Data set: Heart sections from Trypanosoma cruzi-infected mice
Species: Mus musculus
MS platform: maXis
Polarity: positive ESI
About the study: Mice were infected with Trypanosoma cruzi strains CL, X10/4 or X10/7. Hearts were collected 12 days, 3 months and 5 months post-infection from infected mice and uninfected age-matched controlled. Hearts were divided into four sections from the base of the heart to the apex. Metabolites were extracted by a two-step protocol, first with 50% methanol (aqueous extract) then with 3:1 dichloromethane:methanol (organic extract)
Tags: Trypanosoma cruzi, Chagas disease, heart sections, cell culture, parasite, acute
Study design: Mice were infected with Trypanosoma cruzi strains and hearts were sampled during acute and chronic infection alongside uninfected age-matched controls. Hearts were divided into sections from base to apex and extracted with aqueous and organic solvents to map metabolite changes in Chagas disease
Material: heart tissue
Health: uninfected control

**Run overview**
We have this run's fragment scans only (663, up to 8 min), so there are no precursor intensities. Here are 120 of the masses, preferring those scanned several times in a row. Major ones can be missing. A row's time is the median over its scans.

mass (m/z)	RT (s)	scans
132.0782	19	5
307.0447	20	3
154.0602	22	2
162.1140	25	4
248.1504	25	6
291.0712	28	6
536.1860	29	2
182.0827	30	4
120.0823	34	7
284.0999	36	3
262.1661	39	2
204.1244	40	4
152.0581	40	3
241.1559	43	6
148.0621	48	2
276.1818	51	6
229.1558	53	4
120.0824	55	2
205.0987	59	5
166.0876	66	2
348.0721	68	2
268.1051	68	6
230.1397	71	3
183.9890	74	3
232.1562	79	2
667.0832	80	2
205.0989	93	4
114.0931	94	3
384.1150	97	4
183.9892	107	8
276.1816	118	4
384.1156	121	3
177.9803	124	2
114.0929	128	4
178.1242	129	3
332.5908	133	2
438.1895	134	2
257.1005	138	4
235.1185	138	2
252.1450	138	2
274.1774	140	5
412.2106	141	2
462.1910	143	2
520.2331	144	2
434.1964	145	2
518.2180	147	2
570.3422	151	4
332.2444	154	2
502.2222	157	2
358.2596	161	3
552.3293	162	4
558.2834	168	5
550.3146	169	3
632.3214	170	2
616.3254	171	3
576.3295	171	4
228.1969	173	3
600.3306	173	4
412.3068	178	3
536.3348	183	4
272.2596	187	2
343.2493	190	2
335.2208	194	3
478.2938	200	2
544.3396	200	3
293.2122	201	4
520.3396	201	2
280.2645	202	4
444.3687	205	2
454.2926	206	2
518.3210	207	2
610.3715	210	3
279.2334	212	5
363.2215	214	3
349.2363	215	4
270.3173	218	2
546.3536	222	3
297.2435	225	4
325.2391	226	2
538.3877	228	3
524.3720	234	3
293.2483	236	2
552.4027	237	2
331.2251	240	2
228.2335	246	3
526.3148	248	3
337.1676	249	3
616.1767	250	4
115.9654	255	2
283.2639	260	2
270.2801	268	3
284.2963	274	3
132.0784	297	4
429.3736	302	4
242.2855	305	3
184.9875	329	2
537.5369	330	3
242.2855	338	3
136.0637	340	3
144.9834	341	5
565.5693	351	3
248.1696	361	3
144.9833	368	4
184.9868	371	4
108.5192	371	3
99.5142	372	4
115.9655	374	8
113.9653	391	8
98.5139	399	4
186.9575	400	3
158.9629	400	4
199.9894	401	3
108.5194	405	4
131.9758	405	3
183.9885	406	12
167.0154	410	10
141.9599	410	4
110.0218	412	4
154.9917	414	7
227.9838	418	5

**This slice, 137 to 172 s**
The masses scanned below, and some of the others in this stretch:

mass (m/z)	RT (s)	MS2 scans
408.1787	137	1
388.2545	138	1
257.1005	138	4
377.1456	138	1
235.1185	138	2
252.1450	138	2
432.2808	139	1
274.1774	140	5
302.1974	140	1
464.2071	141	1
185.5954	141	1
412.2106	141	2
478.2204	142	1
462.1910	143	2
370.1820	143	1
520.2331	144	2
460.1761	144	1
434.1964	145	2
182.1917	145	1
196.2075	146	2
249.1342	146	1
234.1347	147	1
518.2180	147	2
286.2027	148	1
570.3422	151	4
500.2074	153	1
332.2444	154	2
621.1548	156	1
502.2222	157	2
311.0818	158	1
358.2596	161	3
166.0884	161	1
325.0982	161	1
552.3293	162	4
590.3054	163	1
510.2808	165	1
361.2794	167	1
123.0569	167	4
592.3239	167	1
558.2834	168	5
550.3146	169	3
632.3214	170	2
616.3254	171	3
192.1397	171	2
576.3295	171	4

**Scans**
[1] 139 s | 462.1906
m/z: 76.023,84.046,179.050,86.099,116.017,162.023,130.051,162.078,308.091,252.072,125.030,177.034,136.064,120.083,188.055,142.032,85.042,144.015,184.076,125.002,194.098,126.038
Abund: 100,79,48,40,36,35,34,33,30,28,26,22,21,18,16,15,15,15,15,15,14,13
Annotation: Ion formula probably C19H32N3O8S+. Class: Carboxylic acids and derivatives.
Peak formulas, by exact mass: 76.023: C2H6NS+; 84.046: C4H6NO+; 85.042: C3H5N2O+; 86.099: C5H12N+; 116.017: C4H6NOS+; 120.083: C8H10N+; 126.038: C6H8NS+; 130.051: C5H8NO3+; 142.032: C6H8NOS+; 162.023: C5H8NO3S+; 162.078: C6H12NO4+

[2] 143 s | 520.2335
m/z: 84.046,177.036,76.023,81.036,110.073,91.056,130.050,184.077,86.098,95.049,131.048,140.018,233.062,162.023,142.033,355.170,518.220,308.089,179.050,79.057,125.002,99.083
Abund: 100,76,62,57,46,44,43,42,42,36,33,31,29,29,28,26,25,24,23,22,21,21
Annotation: By mass alone: 99.083 C6H11O+, 86.098 C5H12N+, 84.046 C4H6NO+, 81.036 C5H5O+. Commonly read as 86.098 (leucine or isoleucine immonium), 84.046 (glutamate or glutamine fragment), though other structures fit.

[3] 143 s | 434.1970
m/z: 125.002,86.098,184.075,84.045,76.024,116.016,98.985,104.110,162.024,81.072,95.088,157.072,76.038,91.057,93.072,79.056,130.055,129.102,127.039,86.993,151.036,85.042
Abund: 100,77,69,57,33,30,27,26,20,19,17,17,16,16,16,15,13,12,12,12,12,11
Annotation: By mass alone: 95.088 C7H11+, 93.072 C7H9+, 86.098 C5H12N+, 85.042 C3H5N2O+, 84.045 C4H6NO+, 81.072 C6H9+, 79.056 C6H7+. Commonly read as 84.045 (glutamate or glutamine fragment), though other structures fit.

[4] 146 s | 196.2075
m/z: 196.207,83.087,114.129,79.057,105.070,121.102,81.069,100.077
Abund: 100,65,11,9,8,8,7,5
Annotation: Ion formula probably C13H26N+.
Peak formulas, by exact mass: 79.057: C6H7+; 83.087: C6H11+; 114.129: C7H16N+ loss of C6H10; 196.207: C13H26N+ precursor
Ranked candidates for C13H25N [M+H]+: N,N-Dicyclohexylmethylamine, CN(C1CCCCC1)C1CCCCC1: 0.42; not listed: 0.58

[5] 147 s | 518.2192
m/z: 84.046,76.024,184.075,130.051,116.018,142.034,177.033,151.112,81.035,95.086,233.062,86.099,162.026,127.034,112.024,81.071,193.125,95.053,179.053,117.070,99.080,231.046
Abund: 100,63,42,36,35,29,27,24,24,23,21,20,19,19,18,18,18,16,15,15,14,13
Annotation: By mass alone: 84.046 C4H6NO+, 81.071 C6H9+. Commonly read as 84.046 (glutamate or glutamine fragment), though other structures fit.

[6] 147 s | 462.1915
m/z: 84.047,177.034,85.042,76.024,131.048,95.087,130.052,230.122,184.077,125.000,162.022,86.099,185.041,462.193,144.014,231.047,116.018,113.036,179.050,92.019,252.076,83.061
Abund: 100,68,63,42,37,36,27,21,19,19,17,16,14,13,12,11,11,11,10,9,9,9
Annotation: Ion C19H32N3O8S+, likely [M+H]+ of C19H31N3O8S; structure open. Class: Carboxylic acids and derivatives.
Peak formulas, by exact mass: 76.024: C2H6NS+; 83.061: C4H7N2+; 84.047: C4H6NO+; 85.042: C3H5N2O+; 86.099: C5H12N+; 95.087: C7H11+; 113.036: C4H5N2O2+; 116.018: C4H6NOS+; 125.000: C4HN2O3+; 130.052: C5H8NO3+; 162.022: C5H8NO3S+; 462.193: C19H32N3O8S+ precursor
Ranked candidates for C19H31N3O8S [M+H]+: CCCCCC1OC(=O)CC1SCC(NC(=O)CCC(N)C(=O)O)C(=O)NCC(=O)O (in silico): 0.08; CCCCC=CC(CC(=O)O)SCC(NC(=O)CCC(N)C(=O)O)C(=O)NCC(=O)O (in silico): 0.03; not listed: 0.89

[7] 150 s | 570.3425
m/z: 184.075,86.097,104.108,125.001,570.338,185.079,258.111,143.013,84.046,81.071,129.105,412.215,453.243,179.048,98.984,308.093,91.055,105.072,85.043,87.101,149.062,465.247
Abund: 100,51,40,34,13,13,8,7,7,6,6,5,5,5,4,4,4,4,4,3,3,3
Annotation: By mass alone: 104.108 C5H14NO+, 86.097 C5H12N+, 84.046 C4H6NO+, 81.071 C6H9+. Commonly read as 104.108 (choline), though other structures fit.

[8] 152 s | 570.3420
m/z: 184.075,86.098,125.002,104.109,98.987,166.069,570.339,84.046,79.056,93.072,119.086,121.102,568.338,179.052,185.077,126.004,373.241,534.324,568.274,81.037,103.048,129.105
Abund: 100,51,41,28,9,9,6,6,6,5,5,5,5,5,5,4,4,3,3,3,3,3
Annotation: By mass alone: 104.109 C5H14NO+, 93.072 C7H9+, 86.098 C5H12N+, 84.046 C4H6NO+, 79.056 C6H7+. Commonly read as 104.109 (choline), though other structures fit.

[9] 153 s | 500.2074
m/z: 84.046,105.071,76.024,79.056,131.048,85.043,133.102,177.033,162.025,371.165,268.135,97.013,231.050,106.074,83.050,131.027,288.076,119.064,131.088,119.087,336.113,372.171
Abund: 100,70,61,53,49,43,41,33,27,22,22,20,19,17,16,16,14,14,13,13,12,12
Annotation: Precursor loses C5H7NO3 to 371.165. By mass alone: 119.087 C9H11+, 84.046 C4H6NO+, 79.056 C6H7+. Commonly read as 84.046 (glutamate or glutamine fragment), though other structures fit.

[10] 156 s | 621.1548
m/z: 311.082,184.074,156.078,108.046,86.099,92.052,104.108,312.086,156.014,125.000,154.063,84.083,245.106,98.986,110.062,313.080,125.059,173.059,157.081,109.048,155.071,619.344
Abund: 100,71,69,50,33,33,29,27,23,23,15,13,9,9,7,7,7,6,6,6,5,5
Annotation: Possibly a dimer of the ion at 311.082. By mass alone: 104.108 C5H14NO+, 84.083 C5H10N+. Commonly read as 104.108 (choline), though other structures fit.

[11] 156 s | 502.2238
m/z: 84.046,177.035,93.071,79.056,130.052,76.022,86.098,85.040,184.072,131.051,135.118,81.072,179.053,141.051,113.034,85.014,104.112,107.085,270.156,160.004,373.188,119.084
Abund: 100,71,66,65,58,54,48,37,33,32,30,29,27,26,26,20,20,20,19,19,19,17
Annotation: Precursor loses C5H7NO3 to 373.188. By mass alone: 135.118 C10H15+, 113.034 C4H5N2O2+, 93.071 C7H9+, 86.098 C5H12N+, 85.040 C3H5N2O+, 84.046 C4H6NO+, 81.072 C6H9+, 79.056 C6H7+. Commonly read as 84.046 (glutamate or glutamine fragment), though other structures fit.

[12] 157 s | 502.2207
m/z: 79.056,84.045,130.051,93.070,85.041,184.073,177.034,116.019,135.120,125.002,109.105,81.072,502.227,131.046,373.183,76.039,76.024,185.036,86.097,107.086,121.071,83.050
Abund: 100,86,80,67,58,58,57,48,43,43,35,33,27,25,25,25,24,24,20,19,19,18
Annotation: Precursor loses C5H7NO3 to 373.183. By mass alone: 86.097 C5H12N+, 85.041 C3H5N2O+, 84.045 C4H6NO+, 79.056 C6H7+, 76.039 C2H6NO2+. Commonly read as 84.045 (glutamate or glutamine fragment), though other structures fit.

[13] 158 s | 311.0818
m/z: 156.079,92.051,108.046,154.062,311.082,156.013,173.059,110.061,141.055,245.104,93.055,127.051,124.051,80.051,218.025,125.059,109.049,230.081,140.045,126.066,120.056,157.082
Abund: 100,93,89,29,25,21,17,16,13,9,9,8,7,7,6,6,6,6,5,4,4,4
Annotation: [M+H]+ of Sulfadimethoxine (C12H14N4O4S); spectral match. N(c1cc(OC)nc(OC)n1)S(=O)(=O)c1ccc(N)cc1.
Peak formulas, by exact mass: 80.051: C5H6N+; 92.051: C6H6N+ (piece *c1ccc(N)cc1); 108.046: C6H6NO+; 124.051: C5H6N3O+; 126.066: C5H8N3O+; 127.051: C5H7N2O2+; 154.062: C6H8N3O2+ (piece *Nc1cc(OC)nc(OC)n1); 156.013: C6H6NO2S+ (piece *S(=O)(=O)c1ccc(N)cc1); 156.079: C6H10N3O2+ (piece *Nc1cc(OC)nc(OC)n1); 173.059: C6H9N2O4+; 218.025: C6H8N3O4S+ (piece *S(=O)(=O)Nc1cc(OC)nc(OC)n1); 245.104: C12H13N4O2+ loss of H2O2S; 311.082: C12H15N4O4S+ precursor

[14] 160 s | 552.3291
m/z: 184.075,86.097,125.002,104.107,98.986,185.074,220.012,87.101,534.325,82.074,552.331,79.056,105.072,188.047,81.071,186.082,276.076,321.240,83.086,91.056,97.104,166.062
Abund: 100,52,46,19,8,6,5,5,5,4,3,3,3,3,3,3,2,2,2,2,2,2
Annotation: A weak lead: PC 18:1;O, C26H50NO9P, [M+H]+.
Peak formulas, by exact mass: 86.097: C5H12N+; 98.986: H4O4P+; 104.107: C5H14NO+; 125.002: C2H6O4P+; 184.075: C5H15NO4P+; 534.325: C26H49NO8P+ loss of H2O; 552.331: C26H51NO9P+ precursor

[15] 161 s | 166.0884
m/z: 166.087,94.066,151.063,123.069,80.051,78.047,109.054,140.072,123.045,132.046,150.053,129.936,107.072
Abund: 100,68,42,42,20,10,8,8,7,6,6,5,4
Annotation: By mass alone: 94.066 C6H8N+, 80.051 C5H6N+.

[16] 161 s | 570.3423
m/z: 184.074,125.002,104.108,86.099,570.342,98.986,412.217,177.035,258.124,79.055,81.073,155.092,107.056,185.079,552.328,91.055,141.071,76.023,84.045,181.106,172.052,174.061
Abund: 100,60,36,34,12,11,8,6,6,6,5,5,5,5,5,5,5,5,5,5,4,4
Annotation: By mass alone: 104.108 C5H14NO+, 86.099 C5H12N+. Commonly read as 104.108 (choline), though other structures fit.

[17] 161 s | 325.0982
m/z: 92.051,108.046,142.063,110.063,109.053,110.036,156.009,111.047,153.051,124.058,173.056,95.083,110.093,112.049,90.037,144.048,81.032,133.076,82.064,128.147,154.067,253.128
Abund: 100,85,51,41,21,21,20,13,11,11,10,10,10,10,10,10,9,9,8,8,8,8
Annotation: Ion C13H17N4O4S+, likely [M+H]+ of C13H16N4O4S; structure open. Class: Benzene and substituted derivatives. A better scan would help confirm this.
Peak formulas, by exact mass: 82.064: C5H8N+; 90.037: C3H8NS+; 92.051: C6H6N+; 108.046: C6H6NO+; 109.053: C4H5N4+; 110.036: C4H4N3O+; 133.076: C8H9N2+; 142.063: C5H8N3O2+; 144.048: C6H10NOS+; 153.051: C7H9N2S+; 173.056: C6H9N2O4+

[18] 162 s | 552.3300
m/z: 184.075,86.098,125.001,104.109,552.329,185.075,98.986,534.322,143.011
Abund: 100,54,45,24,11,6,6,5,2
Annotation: A weak lead: PC 18:1;O, C26H50NO9P, [M+H]+.
Peak formulas, by exact mass: 86.098: C5H12N+; 98.986: H4O4P+; 104.109: C5H14NO+; 125.001: C2H6O4P+; 184.075: C5H15NO4P+; 534.322: C26H49NO8P+ loss of H2O; 552.329: C26H51NO9P+ precursor

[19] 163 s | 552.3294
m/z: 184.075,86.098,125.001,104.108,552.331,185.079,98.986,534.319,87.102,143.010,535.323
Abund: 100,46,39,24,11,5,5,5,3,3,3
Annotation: A weak lead: PC 18:1;O, C26H50NO9P, [M+H]+.
Peak formulas, by exact mass: 86.098: C5H12N+; 98.986: H4O4P+; 104.108: C5H14NO+; 125.001: C2H6O4P+; 184.075: C5H15NO4P+; 534.319: C26H49NO8P+ loss of H2O; 552.331: C26H51NO9P+ precursor

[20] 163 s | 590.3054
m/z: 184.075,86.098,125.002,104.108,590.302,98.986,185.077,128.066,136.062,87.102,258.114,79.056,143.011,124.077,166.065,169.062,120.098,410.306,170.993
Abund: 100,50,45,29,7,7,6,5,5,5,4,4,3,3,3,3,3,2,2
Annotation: Ion formula probably C28H49NO10P+.
Peak formulas, by exact mass: 86.098: C5H12N+; 98.986: H4O4P+; 104.108: C5H14NO+; 125.002: C2H6O4P+; 136.062: C4H10NO4+; 184.075: C5H15NO4P+

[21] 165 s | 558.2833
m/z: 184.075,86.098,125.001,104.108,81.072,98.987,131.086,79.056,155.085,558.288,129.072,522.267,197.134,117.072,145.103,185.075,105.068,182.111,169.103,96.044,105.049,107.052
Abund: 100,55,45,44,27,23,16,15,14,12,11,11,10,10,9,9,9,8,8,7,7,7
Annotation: Candidate ion formulas, none certain: C27H45NO9P+, score 0.26. Precursor loses 2 H2O to 522.267. By mass alone: 145.103 C11H13+, 117.072 C9H9+, 104.108 C5H14NO+, 86.098 C5H12N+, 81.072 C6H9+, 79.056 C6H7+. Commonly read as 104.108 (choline), though other structures fit.

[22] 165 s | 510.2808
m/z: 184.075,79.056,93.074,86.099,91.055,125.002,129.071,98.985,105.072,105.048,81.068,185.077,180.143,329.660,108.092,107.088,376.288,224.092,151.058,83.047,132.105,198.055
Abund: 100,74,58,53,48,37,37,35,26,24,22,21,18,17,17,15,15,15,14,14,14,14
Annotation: By mass alone: 132.105 C6H14NO2+, 107.088 C8H11+, 91.055 C7H7+, 86.099 C5H12N+, 79.056 C6H7+. Commonly read as 91.055 (benzyl or tropylium), though other structures fit.

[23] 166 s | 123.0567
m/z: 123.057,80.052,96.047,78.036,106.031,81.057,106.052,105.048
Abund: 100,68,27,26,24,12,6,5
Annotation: Likely Nicotinamide, NC(=O)c1cccnc1 (C6H6N2O, [M+H]+).

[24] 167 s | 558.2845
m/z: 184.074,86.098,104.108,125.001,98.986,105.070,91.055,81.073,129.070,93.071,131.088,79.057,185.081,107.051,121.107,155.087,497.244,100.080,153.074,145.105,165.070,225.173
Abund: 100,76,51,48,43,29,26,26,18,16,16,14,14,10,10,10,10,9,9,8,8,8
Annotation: By mass alone: 155.087 C12H11+, 131.088 C10H11+, 104.108 C5H14NO+, 86.098 C5H12N+, 79.057 C6H7+. Commonly read as 104.108 (choline), though other structures fit.

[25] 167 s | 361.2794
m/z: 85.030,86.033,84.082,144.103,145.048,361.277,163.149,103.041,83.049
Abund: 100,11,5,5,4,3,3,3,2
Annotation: Candidate ion formulas, none certain: C17H37N4O4+, score 0.08. By mass alone: 85.030 C4H5O2+, 84.082 C5H10N+.

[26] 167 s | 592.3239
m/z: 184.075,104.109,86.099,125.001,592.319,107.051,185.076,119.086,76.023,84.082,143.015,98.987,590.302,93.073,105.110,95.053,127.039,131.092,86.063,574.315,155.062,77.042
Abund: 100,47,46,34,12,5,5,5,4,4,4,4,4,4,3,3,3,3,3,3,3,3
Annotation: [M+H]+ of C28H50NO10P; a weak lead is 2-(prostaglandin H2)-glycero-3-phosphocholine, CCCCCC(O)C=CC1C2CC(OO2)C1CC=CCCCC(=O)OC(CO)COP(=O)([O-])OCC[N+](C)(C)C or something close to it.
Peak formulas, by exact mass: 84.082: C5H10N+; 86.099: C5H12N+; 104.109: C5H14NO+; 107.051: C7H7O+; 119.086: C9H11+; 125.001: C2H6O4P+; 184.075: C5H15NO4P+
Ranked candidates for C28H50NO10P [M+H]+: 2-(prostaglandin H2)-glycero-3-phosphocholine, CCCCCC(O)C=CC1C2CC(OO2)C1CC=CCCCC(=O)OC(CO)COP(=O)([O-])OCC[N+](C)(C)C: 0.16; 2-(prostaglandin E2)-glycero-3-phosphocholine, CCCCCC(O)C=CC1C(O)CC(=O)C1CC=CCCCC(=O)OC(CO)COP(=O)([O-])OCC[N+](C)(C)C: 0.12; not listed: 0.72

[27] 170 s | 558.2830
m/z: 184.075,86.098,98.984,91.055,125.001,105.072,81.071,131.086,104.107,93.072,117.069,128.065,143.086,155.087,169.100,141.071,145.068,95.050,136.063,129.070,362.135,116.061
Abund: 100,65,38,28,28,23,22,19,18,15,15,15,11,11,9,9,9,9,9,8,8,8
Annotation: Candidate ion formulas, none certain: C27H45NO9P+, score 0.34. By mass alone: 155.087 C12H11+, 141.071 C11H9+, 104.107 C5H14NO+, 93.072 C7H9+, 86.098 C5H12N+, 81.071 C6H9+. Commonly read as 104.107 (choline), though other structures fit.

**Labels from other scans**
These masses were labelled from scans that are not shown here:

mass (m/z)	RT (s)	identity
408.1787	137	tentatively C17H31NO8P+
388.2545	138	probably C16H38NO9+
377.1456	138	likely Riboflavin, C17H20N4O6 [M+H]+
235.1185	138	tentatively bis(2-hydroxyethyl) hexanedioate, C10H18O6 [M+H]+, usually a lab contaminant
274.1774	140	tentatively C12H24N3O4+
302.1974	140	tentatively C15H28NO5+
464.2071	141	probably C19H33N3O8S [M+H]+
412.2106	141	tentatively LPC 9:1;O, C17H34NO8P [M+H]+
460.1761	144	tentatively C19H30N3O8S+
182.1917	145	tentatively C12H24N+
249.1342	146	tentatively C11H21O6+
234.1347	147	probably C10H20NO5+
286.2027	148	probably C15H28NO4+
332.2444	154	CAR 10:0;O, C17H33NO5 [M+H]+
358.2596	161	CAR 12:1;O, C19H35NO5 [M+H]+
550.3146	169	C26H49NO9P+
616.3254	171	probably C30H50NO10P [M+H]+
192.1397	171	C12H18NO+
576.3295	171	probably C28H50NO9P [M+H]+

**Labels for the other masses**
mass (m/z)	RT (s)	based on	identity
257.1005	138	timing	probably [M+Na]+ of the molecule that gives 235.1185 (tentatively bis(2-hydroxyethyl) hexanedioate), usually a lab contaminant
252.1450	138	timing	probably [M+NH4]+ of the molecule that gives 235.1185 (tentatively bis(2-hydroxyethyl) hexanedioate), usually a lab contaminant
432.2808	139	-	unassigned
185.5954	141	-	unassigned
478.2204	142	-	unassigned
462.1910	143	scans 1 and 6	probably C19H31N3O8S [M+H]+
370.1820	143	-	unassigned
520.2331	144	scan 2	unassigned
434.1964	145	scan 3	unassigned
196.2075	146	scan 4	tentatively C13H26N+
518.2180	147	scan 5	unassigned
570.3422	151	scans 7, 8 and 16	unassigned
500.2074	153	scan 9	unassigned
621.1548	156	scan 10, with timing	probably [2M+H]+ of the molecule that gives 311.0818 (putatively Sulfadimethoxine), often an added standard
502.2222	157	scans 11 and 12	unassigned
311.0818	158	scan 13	putatively Sulfadimethoxine, C12H14N4O4S [M+H]+, often an added standard
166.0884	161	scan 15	unassigned
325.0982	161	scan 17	probably C13H16N4O4S [M+H]+
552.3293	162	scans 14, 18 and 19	tentatively PC 18:1;O, C26H50NO9P [M+H]+
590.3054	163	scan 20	tentatively C28H49NO10P+
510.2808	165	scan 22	unassigned
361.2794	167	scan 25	unassigned
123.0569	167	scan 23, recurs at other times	likely Nicotinamide, C6H6N2O [M+H]+ (perhaps background, or a peak's tail)
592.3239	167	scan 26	tentatively 2-(prostaglandin H2)-glycero-3-phosphocholine or an isomer, C28H50NO10P [M+H]+
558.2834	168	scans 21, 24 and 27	unassigned
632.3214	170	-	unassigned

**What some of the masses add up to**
- At 138 s, 3 masses probably come from one molecule, tentatively bis(2-hydroxyethyl) hexanedioate (C10H18O6), usually a lab contaminant: 235.1185 [M+H]+, 257.1005 [M+Na]+ and 252.1450 [M+NH4]+.
- At 158 s, 2 masses probably come from one molecule, putatively Sulfadimethoxine (C12H14N4O4S), often an added standard: 311.0818 [M+H]+ and 621.1548 [2M+H]+.